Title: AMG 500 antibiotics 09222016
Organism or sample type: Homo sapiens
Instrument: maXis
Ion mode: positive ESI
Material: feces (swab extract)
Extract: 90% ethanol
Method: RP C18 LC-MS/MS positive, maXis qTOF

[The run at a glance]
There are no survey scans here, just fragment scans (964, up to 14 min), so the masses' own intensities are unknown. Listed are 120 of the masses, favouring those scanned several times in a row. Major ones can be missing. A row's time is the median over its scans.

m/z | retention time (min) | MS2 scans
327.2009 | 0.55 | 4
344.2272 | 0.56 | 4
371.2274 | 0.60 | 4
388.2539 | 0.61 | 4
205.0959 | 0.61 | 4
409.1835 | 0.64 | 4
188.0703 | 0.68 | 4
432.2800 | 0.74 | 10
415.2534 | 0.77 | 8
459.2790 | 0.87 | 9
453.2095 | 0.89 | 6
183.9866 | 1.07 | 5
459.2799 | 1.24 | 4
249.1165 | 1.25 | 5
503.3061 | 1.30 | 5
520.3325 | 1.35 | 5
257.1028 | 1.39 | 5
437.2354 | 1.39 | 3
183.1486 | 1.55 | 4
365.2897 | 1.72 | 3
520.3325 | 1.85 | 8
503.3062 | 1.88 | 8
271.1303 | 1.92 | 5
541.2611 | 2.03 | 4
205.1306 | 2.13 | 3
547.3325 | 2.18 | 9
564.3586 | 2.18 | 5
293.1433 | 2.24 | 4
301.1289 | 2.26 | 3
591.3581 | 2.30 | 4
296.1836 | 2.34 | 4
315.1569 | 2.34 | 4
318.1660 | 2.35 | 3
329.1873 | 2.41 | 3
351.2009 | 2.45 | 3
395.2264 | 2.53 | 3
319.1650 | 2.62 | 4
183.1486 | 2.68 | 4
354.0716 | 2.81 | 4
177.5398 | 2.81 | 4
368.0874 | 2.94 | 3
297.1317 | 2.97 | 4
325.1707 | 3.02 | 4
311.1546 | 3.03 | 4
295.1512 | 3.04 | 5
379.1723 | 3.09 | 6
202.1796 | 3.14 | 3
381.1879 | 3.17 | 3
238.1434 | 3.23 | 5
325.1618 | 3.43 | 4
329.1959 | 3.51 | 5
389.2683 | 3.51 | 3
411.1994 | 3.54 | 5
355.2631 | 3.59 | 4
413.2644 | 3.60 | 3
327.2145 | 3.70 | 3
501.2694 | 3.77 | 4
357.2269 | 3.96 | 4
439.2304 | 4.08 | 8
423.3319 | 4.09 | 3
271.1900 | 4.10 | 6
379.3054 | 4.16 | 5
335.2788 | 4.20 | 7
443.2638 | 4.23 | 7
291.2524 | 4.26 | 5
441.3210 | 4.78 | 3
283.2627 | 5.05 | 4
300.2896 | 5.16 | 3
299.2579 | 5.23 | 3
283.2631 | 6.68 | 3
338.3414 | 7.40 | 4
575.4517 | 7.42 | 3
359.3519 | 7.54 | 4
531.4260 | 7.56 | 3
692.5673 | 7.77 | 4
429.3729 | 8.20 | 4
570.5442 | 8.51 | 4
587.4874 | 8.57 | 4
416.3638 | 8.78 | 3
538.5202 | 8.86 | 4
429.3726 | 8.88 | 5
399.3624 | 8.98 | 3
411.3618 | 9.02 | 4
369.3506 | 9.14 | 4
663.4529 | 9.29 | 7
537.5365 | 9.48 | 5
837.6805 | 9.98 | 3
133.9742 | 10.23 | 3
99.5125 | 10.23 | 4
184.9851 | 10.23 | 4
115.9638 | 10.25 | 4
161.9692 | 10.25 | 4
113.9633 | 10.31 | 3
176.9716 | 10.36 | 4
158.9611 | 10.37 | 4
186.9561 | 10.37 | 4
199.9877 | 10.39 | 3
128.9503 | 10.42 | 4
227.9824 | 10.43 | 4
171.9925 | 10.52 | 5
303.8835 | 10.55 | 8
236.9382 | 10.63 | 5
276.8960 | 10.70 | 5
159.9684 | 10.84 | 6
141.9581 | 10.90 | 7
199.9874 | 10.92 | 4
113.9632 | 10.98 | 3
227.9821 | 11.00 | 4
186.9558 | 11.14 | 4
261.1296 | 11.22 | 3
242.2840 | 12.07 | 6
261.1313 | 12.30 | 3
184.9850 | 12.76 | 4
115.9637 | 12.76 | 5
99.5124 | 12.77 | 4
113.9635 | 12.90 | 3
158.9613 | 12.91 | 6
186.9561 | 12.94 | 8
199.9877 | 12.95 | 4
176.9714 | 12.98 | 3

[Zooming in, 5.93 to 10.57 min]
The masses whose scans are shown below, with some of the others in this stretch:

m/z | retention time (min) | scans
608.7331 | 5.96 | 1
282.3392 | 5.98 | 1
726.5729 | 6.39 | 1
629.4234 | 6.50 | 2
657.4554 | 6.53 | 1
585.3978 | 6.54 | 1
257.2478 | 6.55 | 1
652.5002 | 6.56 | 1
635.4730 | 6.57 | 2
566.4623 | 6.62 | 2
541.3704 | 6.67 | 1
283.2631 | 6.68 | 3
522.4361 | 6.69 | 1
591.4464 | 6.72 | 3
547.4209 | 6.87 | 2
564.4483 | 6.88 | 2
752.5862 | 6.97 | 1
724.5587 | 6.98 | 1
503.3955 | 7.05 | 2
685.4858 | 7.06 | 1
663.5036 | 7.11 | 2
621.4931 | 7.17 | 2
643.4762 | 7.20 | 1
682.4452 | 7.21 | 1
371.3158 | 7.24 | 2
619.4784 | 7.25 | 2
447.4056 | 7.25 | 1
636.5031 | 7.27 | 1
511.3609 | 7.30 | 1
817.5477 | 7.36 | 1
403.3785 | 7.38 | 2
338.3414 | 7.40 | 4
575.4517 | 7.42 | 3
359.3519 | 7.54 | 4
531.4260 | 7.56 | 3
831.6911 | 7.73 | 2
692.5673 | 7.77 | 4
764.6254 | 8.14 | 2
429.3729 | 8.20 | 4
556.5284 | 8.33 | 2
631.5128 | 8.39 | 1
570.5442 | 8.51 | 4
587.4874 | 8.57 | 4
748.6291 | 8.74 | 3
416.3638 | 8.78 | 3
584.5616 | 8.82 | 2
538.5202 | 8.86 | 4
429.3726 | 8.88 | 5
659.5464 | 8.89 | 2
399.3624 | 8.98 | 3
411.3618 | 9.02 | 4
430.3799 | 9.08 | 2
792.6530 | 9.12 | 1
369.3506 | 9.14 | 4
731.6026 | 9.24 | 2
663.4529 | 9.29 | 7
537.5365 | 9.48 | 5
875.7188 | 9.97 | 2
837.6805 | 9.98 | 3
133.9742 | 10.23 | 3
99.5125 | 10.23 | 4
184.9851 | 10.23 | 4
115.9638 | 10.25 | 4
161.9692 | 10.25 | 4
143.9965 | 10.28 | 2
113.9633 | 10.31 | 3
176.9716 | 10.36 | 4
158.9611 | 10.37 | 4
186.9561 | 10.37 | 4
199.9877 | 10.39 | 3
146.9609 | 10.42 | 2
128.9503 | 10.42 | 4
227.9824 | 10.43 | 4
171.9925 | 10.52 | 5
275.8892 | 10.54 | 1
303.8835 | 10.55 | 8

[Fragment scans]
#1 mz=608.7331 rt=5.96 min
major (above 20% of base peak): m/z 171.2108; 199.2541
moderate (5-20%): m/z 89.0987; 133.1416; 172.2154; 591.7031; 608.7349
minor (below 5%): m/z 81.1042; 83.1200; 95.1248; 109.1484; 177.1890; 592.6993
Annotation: Precursor loses NH3 to 591.7031. Fragments with one fitting formula: 171.2108 C12H27+.

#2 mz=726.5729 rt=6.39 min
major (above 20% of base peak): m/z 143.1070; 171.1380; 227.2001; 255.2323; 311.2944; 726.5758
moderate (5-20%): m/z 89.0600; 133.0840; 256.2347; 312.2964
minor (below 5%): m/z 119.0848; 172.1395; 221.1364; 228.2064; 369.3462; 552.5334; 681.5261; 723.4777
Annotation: C38H80NO11+; most likely C38H76O11 as [M+NH4]+. No structure assigned. Confidence 0.93. Class: Fatty Acyls.
Candidates for C38H76O11 [M+NH4]+, with the chance of each:
  CCCCCCCCCCCCCCCCCC(=O)OCCOCCOCCOCCOCCOCCOCCOCCOCCOCC (0.49)
  CCCCCCCCCCCCOCCOCCOCCOCCOCCOCCOCCOCCOCCOC(=O)CCCCCCC (0.10)
  CCCCCCCCC=CCCCCCCCCOCCOCCOCCOCCOCCOCCOCCOCCOCCOCCO (0.09)
  CCCCCCCCCCCC(=O)OCCOCCOCCOCCOCCOCCOCCOCCOCCOCCCCCCCC (0.03)
  other (0.29)
Assigned peaks:
  m/z 143.1070 C8H15O2+
  m/z 171.1380 C10H19O2+
  m/z 227.2001 C14H27O2+
  m/z 311.2944 C20H39O2+
  m/z 726.5758 C38H80NO11+ (precursor)

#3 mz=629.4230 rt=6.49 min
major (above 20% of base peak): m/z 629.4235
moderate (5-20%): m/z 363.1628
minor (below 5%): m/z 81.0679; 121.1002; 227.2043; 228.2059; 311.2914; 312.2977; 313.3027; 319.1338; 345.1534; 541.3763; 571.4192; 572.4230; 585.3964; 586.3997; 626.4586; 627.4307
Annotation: Tentatively CCCCCCCCCCCCCCCCCC(=O)OCCOCCOCCOCCOCCOCCOCC(=O)O or a related isomer (C32H62O10, [M+Na]+). Confidence 0.60.
Assigned peaks:
  m/z 121.1002 C9H13+
  m/z 319.1338 C12H24NaO8+
  m/z 345.1534 C16H25O8+
  m/z 571.4192 C32H59O8+
  m/z 629.4235 C32H62NaO10+ (precursor)

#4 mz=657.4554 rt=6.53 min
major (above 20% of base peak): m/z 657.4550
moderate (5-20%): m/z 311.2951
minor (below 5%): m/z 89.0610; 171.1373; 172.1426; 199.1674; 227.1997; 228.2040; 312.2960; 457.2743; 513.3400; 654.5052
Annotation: Ion formula probably C34H66NaO10+. This ion alone may not settle the call.

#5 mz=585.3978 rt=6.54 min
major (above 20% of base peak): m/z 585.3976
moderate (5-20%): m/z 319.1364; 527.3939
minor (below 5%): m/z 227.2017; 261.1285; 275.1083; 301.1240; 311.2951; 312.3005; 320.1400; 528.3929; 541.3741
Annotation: Likely CCCCCCCCCCCCCCCCCC(=O)OCCOCCOCCOCCOCCOCC(=O)O or a close isomer (C30H58O9, [M+Na]+). Confidence 0.71. Class: Carboxylic acids and derivatives.
Assigned peaks:
  m/z 261.1285 C10H22NaO6+
  m/z 275.1083 C10H20NaO7+
  m/z 301.1240 C12H22NaO7+
  m/z 527.3939 C30H55O7+
  m/z 585.3976 C30H58NaO9+ (precursor)

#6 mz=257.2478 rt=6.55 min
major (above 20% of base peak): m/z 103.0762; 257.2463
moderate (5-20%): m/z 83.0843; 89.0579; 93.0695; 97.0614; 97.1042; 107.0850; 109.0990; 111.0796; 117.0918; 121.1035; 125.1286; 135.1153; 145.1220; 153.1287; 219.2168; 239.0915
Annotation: Composition C16H33O2+; not identified further.

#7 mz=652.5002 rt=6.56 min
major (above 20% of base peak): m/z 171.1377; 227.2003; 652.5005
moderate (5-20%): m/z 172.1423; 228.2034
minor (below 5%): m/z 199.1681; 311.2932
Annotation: Tentatively CCCCCCCCCCCC(=O)OCCOCCOCCOCCOCCOCCOCCOC(=O)CCCCCCC or a related isomer (C34H66O10, [M+NH4]+). Confidence 0.68. Class: Fatty Acyls.
Assigned peaks:
  m/z 171.1377 C10H19O2+
  m/z 199.1681 C12H23O2+
  m/z 227.2003 C14H27O2+
  m/z 652.5005 C34H70NO10+ (precursor)

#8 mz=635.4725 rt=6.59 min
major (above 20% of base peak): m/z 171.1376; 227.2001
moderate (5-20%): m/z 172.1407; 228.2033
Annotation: Elutes with scan 7, and together they fit one molecule, C34H66O10, as [M+NH4]+ there and [M+H]+ here. Tentatively CCCCCCCCCCCC(=O)OCCOCCOCCOCCOCCOCCOCCOC(=O)CCCCCCC or a related isomer (C34H66O10, [M+H]+). Confidence 0.69.
Assigned peaks:
  m/z 171.1376 C10H19O2+
  m/z 227.2001 C14H27O2+

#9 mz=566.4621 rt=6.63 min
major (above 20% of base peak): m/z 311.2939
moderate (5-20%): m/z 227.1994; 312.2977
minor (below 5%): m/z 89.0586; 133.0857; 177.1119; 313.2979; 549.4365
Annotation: Likely CCCCCCCCCCCCCCCCCC(=O)OCCOCCOCCOCCOCCOCCO or a close isomer (C30H60O8, [M+NH4]+). Confidence 0.72. Class: Fatty Acyls.
Assigned peaks:
  m/z 227.1994 C14H27O2+
  m/z 311.2939 C20H39O2+
  m/z 549.4365 C30H61O8+

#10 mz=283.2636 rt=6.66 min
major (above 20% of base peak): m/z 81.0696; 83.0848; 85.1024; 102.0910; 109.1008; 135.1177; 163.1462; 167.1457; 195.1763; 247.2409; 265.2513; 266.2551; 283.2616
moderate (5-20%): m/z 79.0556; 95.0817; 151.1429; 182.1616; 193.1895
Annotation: Composition C18H35O2+; not identified further. May be an in-source fragment.

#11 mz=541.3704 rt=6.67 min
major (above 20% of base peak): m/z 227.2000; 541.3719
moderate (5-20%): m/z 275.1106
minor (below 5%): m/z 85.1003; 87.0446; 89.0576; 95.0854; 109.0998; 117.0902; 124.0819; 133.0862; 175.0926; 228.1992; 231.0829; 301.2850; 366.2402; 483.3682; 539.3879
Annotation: Likely CCCCCCCCCCCCCCCCCC(=O)OCCOCCOCCOCCOCC(=O)O or a close isomer (C28H54O8, [M+Na]+). Confidence 0.72. Class: Carboxylic acids and derivatives. This scan alone may not settle the call.
Assigned peaks:
  m/z 95.0854 C7H11+
  m/z 117.0902 C6H13O2+
  m/z 227.2000 C14H27O2+
  m/z 231.0829 C8H16NaO6+
  m/z 275.1106 C12H19O7+
  m/z 541.3719 C28H54NaO8+ (precursor)

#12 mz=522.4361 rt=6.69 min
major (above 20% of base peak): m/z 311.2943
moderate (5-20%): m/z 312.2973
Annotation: Composition C28H60NO7+; not identified further. Some main peaks are unassigned, so the spectrum may be mixed.

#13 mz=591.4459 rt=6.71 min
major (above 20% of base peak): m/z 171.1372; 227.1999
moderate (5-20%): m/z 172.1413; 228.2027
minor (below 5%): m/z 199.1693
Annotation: Likely CCCCCCCCCCCC(=O)OCCOCCOCCOCCOCCOCCOC(=O)CCCCCCC or a close isomer (C32H62O9, [M+H]+). Confidence 0.73.
Assigned peaks:
  m/z 171.1372 C10H19O2+
  m/z 199.1693 C12H23O2+
  m/z 227.1999 C14H27O2+

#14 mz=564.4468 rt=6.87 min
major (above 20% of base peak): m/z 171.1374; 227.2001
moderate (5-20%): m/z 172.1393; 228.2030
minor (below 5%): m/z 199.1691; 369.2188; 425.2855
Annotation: Tentatively CCCCCCCCCCCC(=O)OCCOCCOCCOCCOCCOC(=O)CCCCCCC or a related isomer (C30H58O8, [M+NH4]+). Confidence 0.53.
Candidates for C30H58O8 [M+NH4]+, with the chance of each:
  CCCCCCCCCCCC(=O)OCCOCCOCCOCCOCCOC(=O)CCCCCCC (0.48)
  CCCCCCCCCCCC(=O)OCCOCCOCCOCCOCCOC(=O)C(CC)CCCC (0.07)
  other (0.45)
Assigned peaks:
  m/z 171.1374 C10H19O2+
  m/z 227.2001 C14H27O2+

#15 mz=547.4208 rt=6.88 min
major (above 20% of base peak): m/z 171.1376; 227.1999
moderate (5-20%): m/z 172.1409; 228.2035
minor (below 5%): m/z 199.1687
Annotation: Elutes with scan 14, and together they fit one molecule, C30H58O8, as [M+NH4]+ there and [M+H]+ here. Tentatively CCCCCCCCCCCC(=O)OCCOCCOCCOCCOCCOC(=O)CCCCCCC or a related isomer (C30H58O8, [M+H]+). Confidence 0.70.
Assigned peaks:
  m/z 171.1376 C10H19O2+
  m/z 227.1999 C14H27O2+

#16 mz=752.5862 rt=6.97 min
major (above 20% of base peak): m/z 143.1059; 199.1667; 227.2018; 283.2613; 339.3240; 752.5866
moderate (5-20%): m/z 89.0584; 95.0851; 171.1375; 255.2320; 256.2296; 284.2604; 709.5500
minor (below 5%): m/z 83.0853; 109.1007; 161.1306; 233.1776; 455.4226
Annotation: Fragments with one fitting formula: 171.1375 C10H19O2+, 109.1007 C8H13+, 95.0851 C7H11+, 83.0853 C6H11+.

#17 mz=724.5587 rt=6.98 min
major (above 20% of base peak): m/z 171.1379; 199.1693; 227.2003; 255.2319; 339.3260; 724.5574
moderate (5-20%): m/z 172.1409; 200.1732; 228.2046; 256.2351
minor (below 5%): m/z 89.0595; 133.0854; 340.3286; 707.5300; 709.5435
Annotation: C38H78NO11+; most likely C38H74O11 as [M+NH4]+. No structure assigned. Confidence 0.97. Class: Glycerolipids.
Candidates for C38H74O11 [M+NH4]+, with the chance of each:
  CCCCCCCCCCCC(=O)OCCOCCOCCOCCOCCOCCOCCOCCOC(=O)CCCCCCCCC (0.48)
  CCCCCCCCCCCCCC(=O)OCCOCCOCCOCCOCCOCCOCCOCCOC(=O)CCCCCCC (in silico) (0.06)
  other (0.46)
Assigned peaks:
  m/z 171.1379 C10H19O2+
  m/z 199.1693 C12H23O2+
  m/z 227.2003 C14H27O2+
  m/z 255.2319 C16H31O2+
  m/z 339.3260 C22H43O2+
  m/z 724.5574 C38H78NO11+ (precursor)

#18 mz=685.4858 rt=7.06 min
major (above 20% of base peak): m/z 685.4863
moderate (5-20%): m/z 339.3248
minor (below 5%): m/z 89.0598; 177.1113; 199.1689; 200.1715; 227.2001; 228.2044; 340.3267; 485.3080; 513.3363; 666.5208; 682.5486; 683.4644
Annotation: Tentatively CCCCCCCCCCCC(=O)OCCOCCOCCOCCOCCOCCOCCOC(=O)CCCCCCCCC or a related isomer (C36H70O10, [M+Na]+). Confidence 0.64.
Assigned peaks:
  m/z 199.1689 C12H23O2+
  m/z 227.2001 C14H27O2+
  m/z 339.3248 C22H43O2+
  m/z 485.3080 C24H46NaO8+
  m/z 513.3363 C26H50NaO8+
  m/z 685.4863 C36H70NaO10+ (precursor)

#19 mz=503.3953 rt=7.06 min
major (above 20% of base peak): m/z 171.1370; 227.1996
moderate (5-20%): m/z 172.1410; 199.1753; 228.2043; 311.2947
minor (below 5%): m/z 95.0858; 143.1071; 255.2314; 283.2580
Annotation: Tentatively CCCCCCCCCCCC(=O)OCCOCCOCCOCCOC(=O)CCCCCCC or a related isomer (C28H54O7, [M+H]+). Confidence 0.66.
Assigned peaks:
  m/z 171.1370 C10H19O2+
  m/z 227.1996 C14H27O2+
  m/z 311.2947 C20H39O2+

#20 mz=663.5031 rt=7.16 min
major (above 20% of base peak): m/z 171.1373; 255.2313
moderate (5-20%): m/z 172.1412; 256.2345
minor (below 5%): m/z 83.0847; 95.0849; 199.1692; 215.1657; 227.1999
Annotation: Elutes with scan 18, and the two masses fit one molecule, C36H70O10, as [M+Na]+ there and [M+H]+ here. That would make the ion C36H71O10+.
Assigned peaks:
  m/z 171.1373 C10H19O2+
  m/z 199.1692 C12H23O2+
  m/z 227.1999 C14H27O2+
  m/z 255.2313 C16H31O2+

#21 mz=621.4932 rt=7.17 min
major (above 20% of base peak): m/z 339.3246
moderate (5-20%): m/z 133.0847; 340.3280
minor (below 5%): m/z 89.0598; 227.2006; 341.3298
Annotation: C34H69O9+; most likely C34H68O9 as [M+H]+. No structure assigned. Confidence 0.92.
Candidates for C34H68O9 [M+H]+, with the chance of each:
  CCCCCCCCCCCCCCCCCCCC(=O)OCCOCCOCCOCCOCCOCCOCCO (in silico) (0.20)
  other (0.80)
Assigned peaks:
  m/z 339.3246 C22H43O2+

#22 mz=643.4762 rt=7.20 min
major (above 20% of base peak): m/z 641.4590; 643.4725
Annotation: Appears at about the same time as scan 21, and together they fit one molecule, C34H68O9, as [M+H]+ there and [M+Na]+ here. So this ion is probably C34H68NaO9+.

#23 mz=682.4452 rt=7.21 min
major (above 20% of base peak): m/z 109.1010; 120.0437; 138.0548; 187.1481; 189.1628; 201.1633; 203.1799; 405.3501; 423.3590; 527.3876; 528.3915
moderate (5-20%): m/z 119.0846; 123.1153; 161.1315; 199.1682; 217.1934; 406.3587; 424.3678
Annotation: Ranked ion formulas (unconfirmed): C44H60NO5+ 0.25; C37H65NO8P+ 0.19. Fragments with one fitting formula: 161.1315 C12H17+, 138.0548 C7H8NO2+, 119.0846 C9H11+, 109.1010 C8H13+.

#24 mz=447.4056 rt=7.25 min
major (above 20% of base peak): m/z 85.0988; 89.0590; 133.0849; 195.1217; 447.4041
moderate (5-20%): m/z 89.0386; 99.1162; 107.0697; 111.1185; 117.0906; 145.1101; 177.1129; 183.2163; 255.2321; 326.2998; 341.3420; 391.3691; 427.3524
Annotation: Tentatively 2-[2-[2-(2-octadecoxyethoxy)ethoxy]ethoxy]ethanol, CCCCCCCCCCCCCCCCCCOCCOCCOCCOCCO or a related isomer (C26H54O5, [M+H]+). Confidence 0.51.
Candidates for C26H54O5 [M+H]+, with the chance of each:
  2-[2-[2-(2-octadecoxyethoxy)ethoxy]ethoxy]ethanol, CCCCCCCCCCCCCCCCCCOCCOCCOCCOCCO (0.46)
  other (0.54)
Assigned peaks:
  m/z 89.0386 C7H5+
  m/z 99.1162 C7H15+
  m/z 107.0697 C4H11O3+
  m/z 117.0906 C6H13O2+
  m/z 195.1217 C8H19O5+
  m/z 447.4041 C26H55O5+ (precursor)

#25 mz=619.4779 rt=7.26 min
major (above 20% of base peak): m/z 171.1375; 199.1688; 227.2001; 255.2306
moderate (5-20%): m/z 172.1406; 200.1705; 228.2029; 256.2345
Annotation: Composition C34H67O9+; not identified further. This ion alone may not settle the call. Confidence 0.94.
Assigned peaks:
  m/z 171.1375 C10H19O2+
  m/z 199.1688 C12H23O2+
  m/z 227.2001 C14H27O2+
  m/z 255.2306 C16H31O2+

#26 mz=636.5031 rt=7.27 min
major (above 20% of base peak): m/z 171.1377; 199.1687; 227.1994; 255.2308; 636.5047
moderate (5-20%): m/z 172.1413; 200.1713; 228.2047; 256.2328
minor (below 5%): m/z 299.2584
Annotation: C34H70NO9+; most likely C34H66O9 as [M+NH4]+. No structure assigned. Confidence 0.98.
Candidates for C34H66O9 [M+NH4]+, with the chance of each:
  CCCCCCCCCCCCCC(=O)OCCOCCOCCOCCOCCOCCOC(=O)CCCCCCC (in silico) (0.20)
  CCCCCCCCCCCC(=O)OCCOCCOCCOCCOCCOCCOC(=O)CCCCCCCCC (0.03)
  other (0.77)
Assigned peaks:
  m/z 171.1377 C10H19O2+
  m/z 199.1687 C12H23O2+
  m/z 227.1994 C14H27O2+
  m/z 255.2308 C16H31O2+
  m/z 636.5047 C34H70NO9+ (precursor)

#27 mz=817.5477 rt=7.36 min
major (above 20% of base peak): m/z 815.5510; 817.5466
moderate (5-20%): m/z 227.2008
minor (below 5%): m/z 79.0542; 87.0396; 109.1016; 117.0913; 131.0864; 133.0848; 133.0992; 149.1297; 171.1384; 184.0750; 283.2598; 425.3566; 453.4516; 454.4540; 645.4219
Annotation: Fragments with one fitting formula: 117.0913 C6H13O2+, 79.0542 C6H7+.

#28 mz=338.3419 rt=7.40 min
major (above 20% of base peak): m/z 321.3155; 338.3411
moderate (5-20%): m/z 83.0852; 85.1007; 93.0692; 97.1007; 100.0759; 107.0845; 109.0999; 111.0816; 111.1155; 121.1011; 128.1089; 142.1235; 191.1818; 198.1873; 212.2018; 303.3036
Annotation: C22H44NO+; most likely C22H43NO as [M+H]+. No structure assigned. Confidence 0.95. Class: Fatty Acyls.
Assigned peaks:
  m/z 83.0852 C6H11+
  m/z 85.1007 C6H13+
  m/z 93.0692 C7H9+
  m/z 97.1007 C7H13+
  m/z 100.0759 C5H10NO+
  m/z 107.0845 C8H11+
  m/z 109.0999 C8H13+
  m/z 111.1155 C8H15+
  m/z 121.1011 C9H13+
  m/z 303.3036 C22H39+
  m/z 321.3155 C22H41O+
  m/z 338.3411 C22H44NO+ (precursor)

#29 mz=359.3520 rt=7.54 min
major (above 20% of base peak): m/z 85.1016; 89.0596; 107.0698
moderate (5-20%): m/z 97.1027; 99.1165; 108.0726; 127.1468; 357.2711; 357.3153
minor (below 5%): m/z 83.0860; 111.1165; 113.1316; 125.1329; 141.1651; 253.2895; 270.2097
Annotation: C22H47O3+; most likely C22H46O3 as [M+H]+. No structure assigned. Confidence 0.98.
Candidates for C22H46O3 [M+H]+, with the chance of each:
  2-(2-octadecoxyethoxy)ethanol, CCCCCCCCCCCCCCCCCCOCCOCCO (0.42)
  2-[2-(16-methylheptadecoxy)ethoxy]ethanol, CC(C)CCCCCCCCCCCCCCCOCCOCCO (0.06)
  other (0.52)
Assigned peaks:
  m/z 83.0860 C6H11+
  m/z 85.1016 C6H13+
  m/z 99.1165 C7H15+
  m/z 107.0698 C4H11O3+
  m/z 113.1316 C8H17+
  m/z 127.1468 C9H19+

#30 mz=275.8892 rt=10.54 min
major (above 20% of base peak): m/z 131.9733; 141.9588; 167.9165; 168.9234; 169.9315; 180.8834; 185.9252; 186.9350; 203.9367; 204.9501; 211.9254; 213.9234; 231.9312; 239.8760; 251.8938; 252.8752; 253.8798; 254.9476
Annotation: Reads as inorganic or metal-containing ion. Confidence 0.65.

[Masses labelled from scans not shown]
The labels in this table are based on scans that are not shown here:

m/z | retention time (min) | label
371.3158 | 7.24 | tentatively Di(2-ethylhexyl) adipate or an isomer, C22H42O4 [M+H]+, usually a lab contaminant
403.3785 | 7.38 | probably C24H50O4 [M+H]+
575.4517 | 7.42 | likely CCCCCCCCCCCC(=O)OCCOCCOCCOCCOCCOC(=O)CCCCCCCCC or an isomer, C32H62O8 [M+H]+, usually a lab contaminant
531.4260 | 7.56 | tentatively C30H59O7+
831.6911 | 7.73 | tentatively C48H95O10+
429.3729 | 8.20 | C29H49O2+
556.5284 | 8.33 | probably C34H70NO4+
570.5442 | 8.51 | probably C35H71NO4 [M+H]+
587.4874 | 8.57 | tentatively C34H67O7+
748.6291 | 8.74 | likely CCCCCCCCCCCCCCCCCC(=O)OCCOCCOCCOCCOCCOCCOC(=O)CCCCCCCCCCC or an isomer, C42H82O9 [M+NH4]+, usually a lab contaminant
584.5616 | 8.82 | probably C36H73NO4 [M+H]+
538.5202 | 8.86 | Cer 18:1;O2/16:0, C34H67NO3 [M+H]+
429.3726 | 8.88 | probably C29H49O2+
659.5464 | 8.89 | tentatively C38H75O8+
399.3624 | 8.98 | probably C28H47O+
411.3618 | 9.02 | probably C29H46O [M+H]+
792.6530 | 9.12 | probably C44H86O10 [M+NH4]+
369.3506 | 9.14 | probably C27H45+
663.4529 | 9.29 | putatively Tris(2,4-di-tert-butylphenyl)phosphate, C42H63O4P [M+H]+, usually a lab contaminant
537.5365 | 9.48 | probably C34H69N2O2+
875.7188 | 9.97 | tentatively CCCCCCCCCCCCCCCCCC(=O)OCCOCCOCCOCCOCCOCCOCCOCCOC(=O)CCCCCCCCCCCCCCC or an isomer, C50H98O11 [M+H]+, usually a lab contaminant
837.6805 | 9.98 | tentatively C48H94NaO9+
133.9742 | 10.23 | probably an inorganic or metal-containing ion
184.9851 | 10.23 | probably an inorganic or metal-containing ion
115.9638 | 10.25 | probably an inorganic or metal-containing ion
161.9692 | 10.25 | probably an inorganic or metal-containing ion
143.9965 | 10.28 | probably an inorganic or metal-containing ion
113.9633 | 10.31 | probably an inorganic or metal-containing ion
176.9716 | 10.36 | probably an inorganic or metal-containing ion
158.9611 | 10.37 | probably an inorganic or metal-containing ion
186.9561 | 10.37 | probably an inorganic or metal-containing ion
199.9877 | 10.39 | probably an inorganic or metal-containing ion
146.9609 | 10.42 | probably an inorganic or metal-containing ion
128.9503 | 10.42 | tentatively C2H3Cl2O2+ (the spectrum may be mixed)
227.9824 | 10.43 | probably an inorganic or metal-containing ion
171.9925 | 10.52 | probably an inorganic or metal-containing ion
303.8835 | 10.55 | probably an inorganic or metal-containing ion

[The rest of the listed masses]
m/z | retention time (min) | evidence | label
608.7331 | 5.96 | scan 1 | no label
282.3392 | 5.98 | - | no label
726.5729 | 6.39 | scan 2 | probably C38H76O11 [M+NH4]+
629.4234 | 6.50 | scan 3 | tentatively CCCCCCCCCCCCCCCCCC(=O)OCCOCCOCCOCCOCCOCCOCC(=O)O or an isomer, C32H62O10 [M+Na]+, usually a lab contaminant
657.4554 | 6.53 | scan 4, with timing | probably [M+Na]+ of the molecule that gives 635.4730 (C34H66O10), usually a lab contaminant
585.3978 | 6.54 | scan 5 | likely CCCCCCCCCCCCCCCCCC(=O)OCCOCCOCCOCCOCCOCC(=O)O or an isomer, C30H58O9 [M+Na]+, usually a lab contaminant
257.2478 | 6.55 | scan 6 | probably C16H33O2+
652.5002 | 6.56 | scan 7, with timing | probably [M+NH4]+ of the molecule that gives 635.4730 (C34H66O10), usually a lab contaminant
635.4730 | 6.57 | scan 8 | tentatively CCCCCCCCCCCC(=O)OCCOCCOCCOCCOCCOCCOCCOC(=O)CCCCCCC or an isomer, C34H66O10 [M+H]+, usually a lab contaminant
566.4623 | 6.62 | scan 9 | likely CCCCCCCCCCCCCCCCCC(=O)OCCOCCOCCOCCOCCOCCO or an isomer, C30H60O8 [M+NH4]+, usually a lab contaminant
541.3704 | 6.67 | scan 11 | likely CCCCCCCCCCCCCCCCCC(=O)OCCOCCOCCOCCOCC(=O)O or an isomer, C28H54O8 [M+Na]+, usually a lab contaminant
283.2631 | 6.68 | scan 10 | probably C18H35O2+
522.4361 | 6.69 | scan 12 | probably C28H60NO7+ (the spectrum may be mixed)
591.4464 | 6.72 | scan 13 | likely CCCCCCCCCCCC(=O)OCCOCCOCCOCCOCCOCCOC(=O)CCCCCCC or an isomer, C32H62O9 [M+H]+, usually a lab contaminant
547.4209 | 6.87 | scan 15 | tentatively CCCCCCCCCCCC(=O)OCCOCCOCCOCCOCCOC(=O)CCCCCCC or an isomer, C30H58O8 [M+H]+, usually a lab contaminant
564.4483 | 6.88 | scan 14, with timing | probably [M+NH4]+ of the molecule that gives 547.4209 (tentatively CCCCCCCCCCCC(=O)OCCOCCOCCOCCOCCOC(=O)CCCCCCC or an isomer), usually a lab contaminant
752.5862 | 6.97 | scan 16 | no label
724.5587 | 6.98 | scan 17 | probably C38H74O11 [M+NH4]+
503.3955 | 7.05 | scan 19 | tentatively CCCCCCCCCCCC(=O)OCCOCCOCCOCCOC(=O)CCCCCCC or an isomer, C28H54O7 [M+H]+, usually a lab contaminant
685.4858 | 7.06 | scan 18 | tentatively CCCCCCCCCCCC(=O)OCCOCCOCCOCCOCCOCCOCCOC(=O)CCCCCCCCC or an isomer, C36H70O10 [M+Na]+, usually a lab contaminant
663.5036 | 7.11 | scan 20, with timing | probably [M+H]+ of the molecule that gives 685.4858 (C36H70O10), usually a lab contaminant
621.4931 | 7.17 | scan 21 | probably C34H68O9 [M+H]+
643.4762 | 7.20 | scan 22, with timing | probably [M+Na]+ of the molecule that gives 621.4931 (C34H68O9)
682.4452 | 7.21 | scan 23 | no label
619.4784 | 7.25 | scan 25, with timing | probably [M+H]+ of the molecule that gives 636.5031 (C34H66O9)
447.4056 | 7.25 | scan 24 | tentatively 2-[2-[2-(2-octadecoxyethoxy)ethoxy]ethoxy]ethanol or an isomer, C26H54O5 [M+H]+, usually a lab contaminant
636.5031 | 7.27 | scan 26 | probably C34H66O9 [M+NH4]+
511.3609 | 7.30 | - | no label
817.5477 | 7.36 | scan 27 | no label
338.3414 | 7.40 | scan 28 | probably C22H43NO [M+H]+
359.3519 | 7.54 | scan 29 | probably C22H46O3 [M+H]+
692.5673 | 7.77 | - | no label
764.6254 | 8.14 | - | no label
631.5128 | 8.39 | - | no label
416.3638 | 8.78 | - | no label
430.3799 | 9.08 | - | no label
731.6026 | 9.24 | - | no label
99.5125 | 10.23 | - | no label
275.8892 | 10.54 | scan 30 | probably an inorganic or metal-containing ion

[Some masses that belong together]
- At 6.57 min, 3 masses probably come from one molecule, tentatively CCCCCCCCCCCC(=O)OCCOCCOCCOCCOCCOCCOCCOC(=O)CCCCCCC or an isomer (C34H66O10), usually a lab contaminant: 635.4730 [M+H]+, 657.4554 [M+Na]+ and 652.5002 [M+NH4]+.
- At 6.87 min, 2 masses probably come from one molecule, tentatively CCCCCCCCCCCC(=O)OCCOCCOCCOCCOCCOC(=O)CCCCCCC or an isomer (C30H58O8), usually a lab contaminant: 547.4209 [M+H]+ and 564.4483 [M+NH4]+.
- At 7.06 min, 2 masses probably come from one molecule, tentatively CCCCCCCCCCCC(=O)OCCOCCOCCOCCOCCOCCOCCOC(=O)CCCCCCCCC or an isomer (C36H70O10), usually a lab contaminant: 685.4858 [M+Na]+ and 663.5036 [M+H]+.
- At 7.17 min, 2 masses probably come from one molecule, C34H68O9: 621.4931 [M+H]+ and 643.4762 [M+Na]+.
- At 7.27 min, 2 masses probably come from one molecule, C34H66O9: 636.5031 [M+NH4]+ and 619.4784 [M+H]+.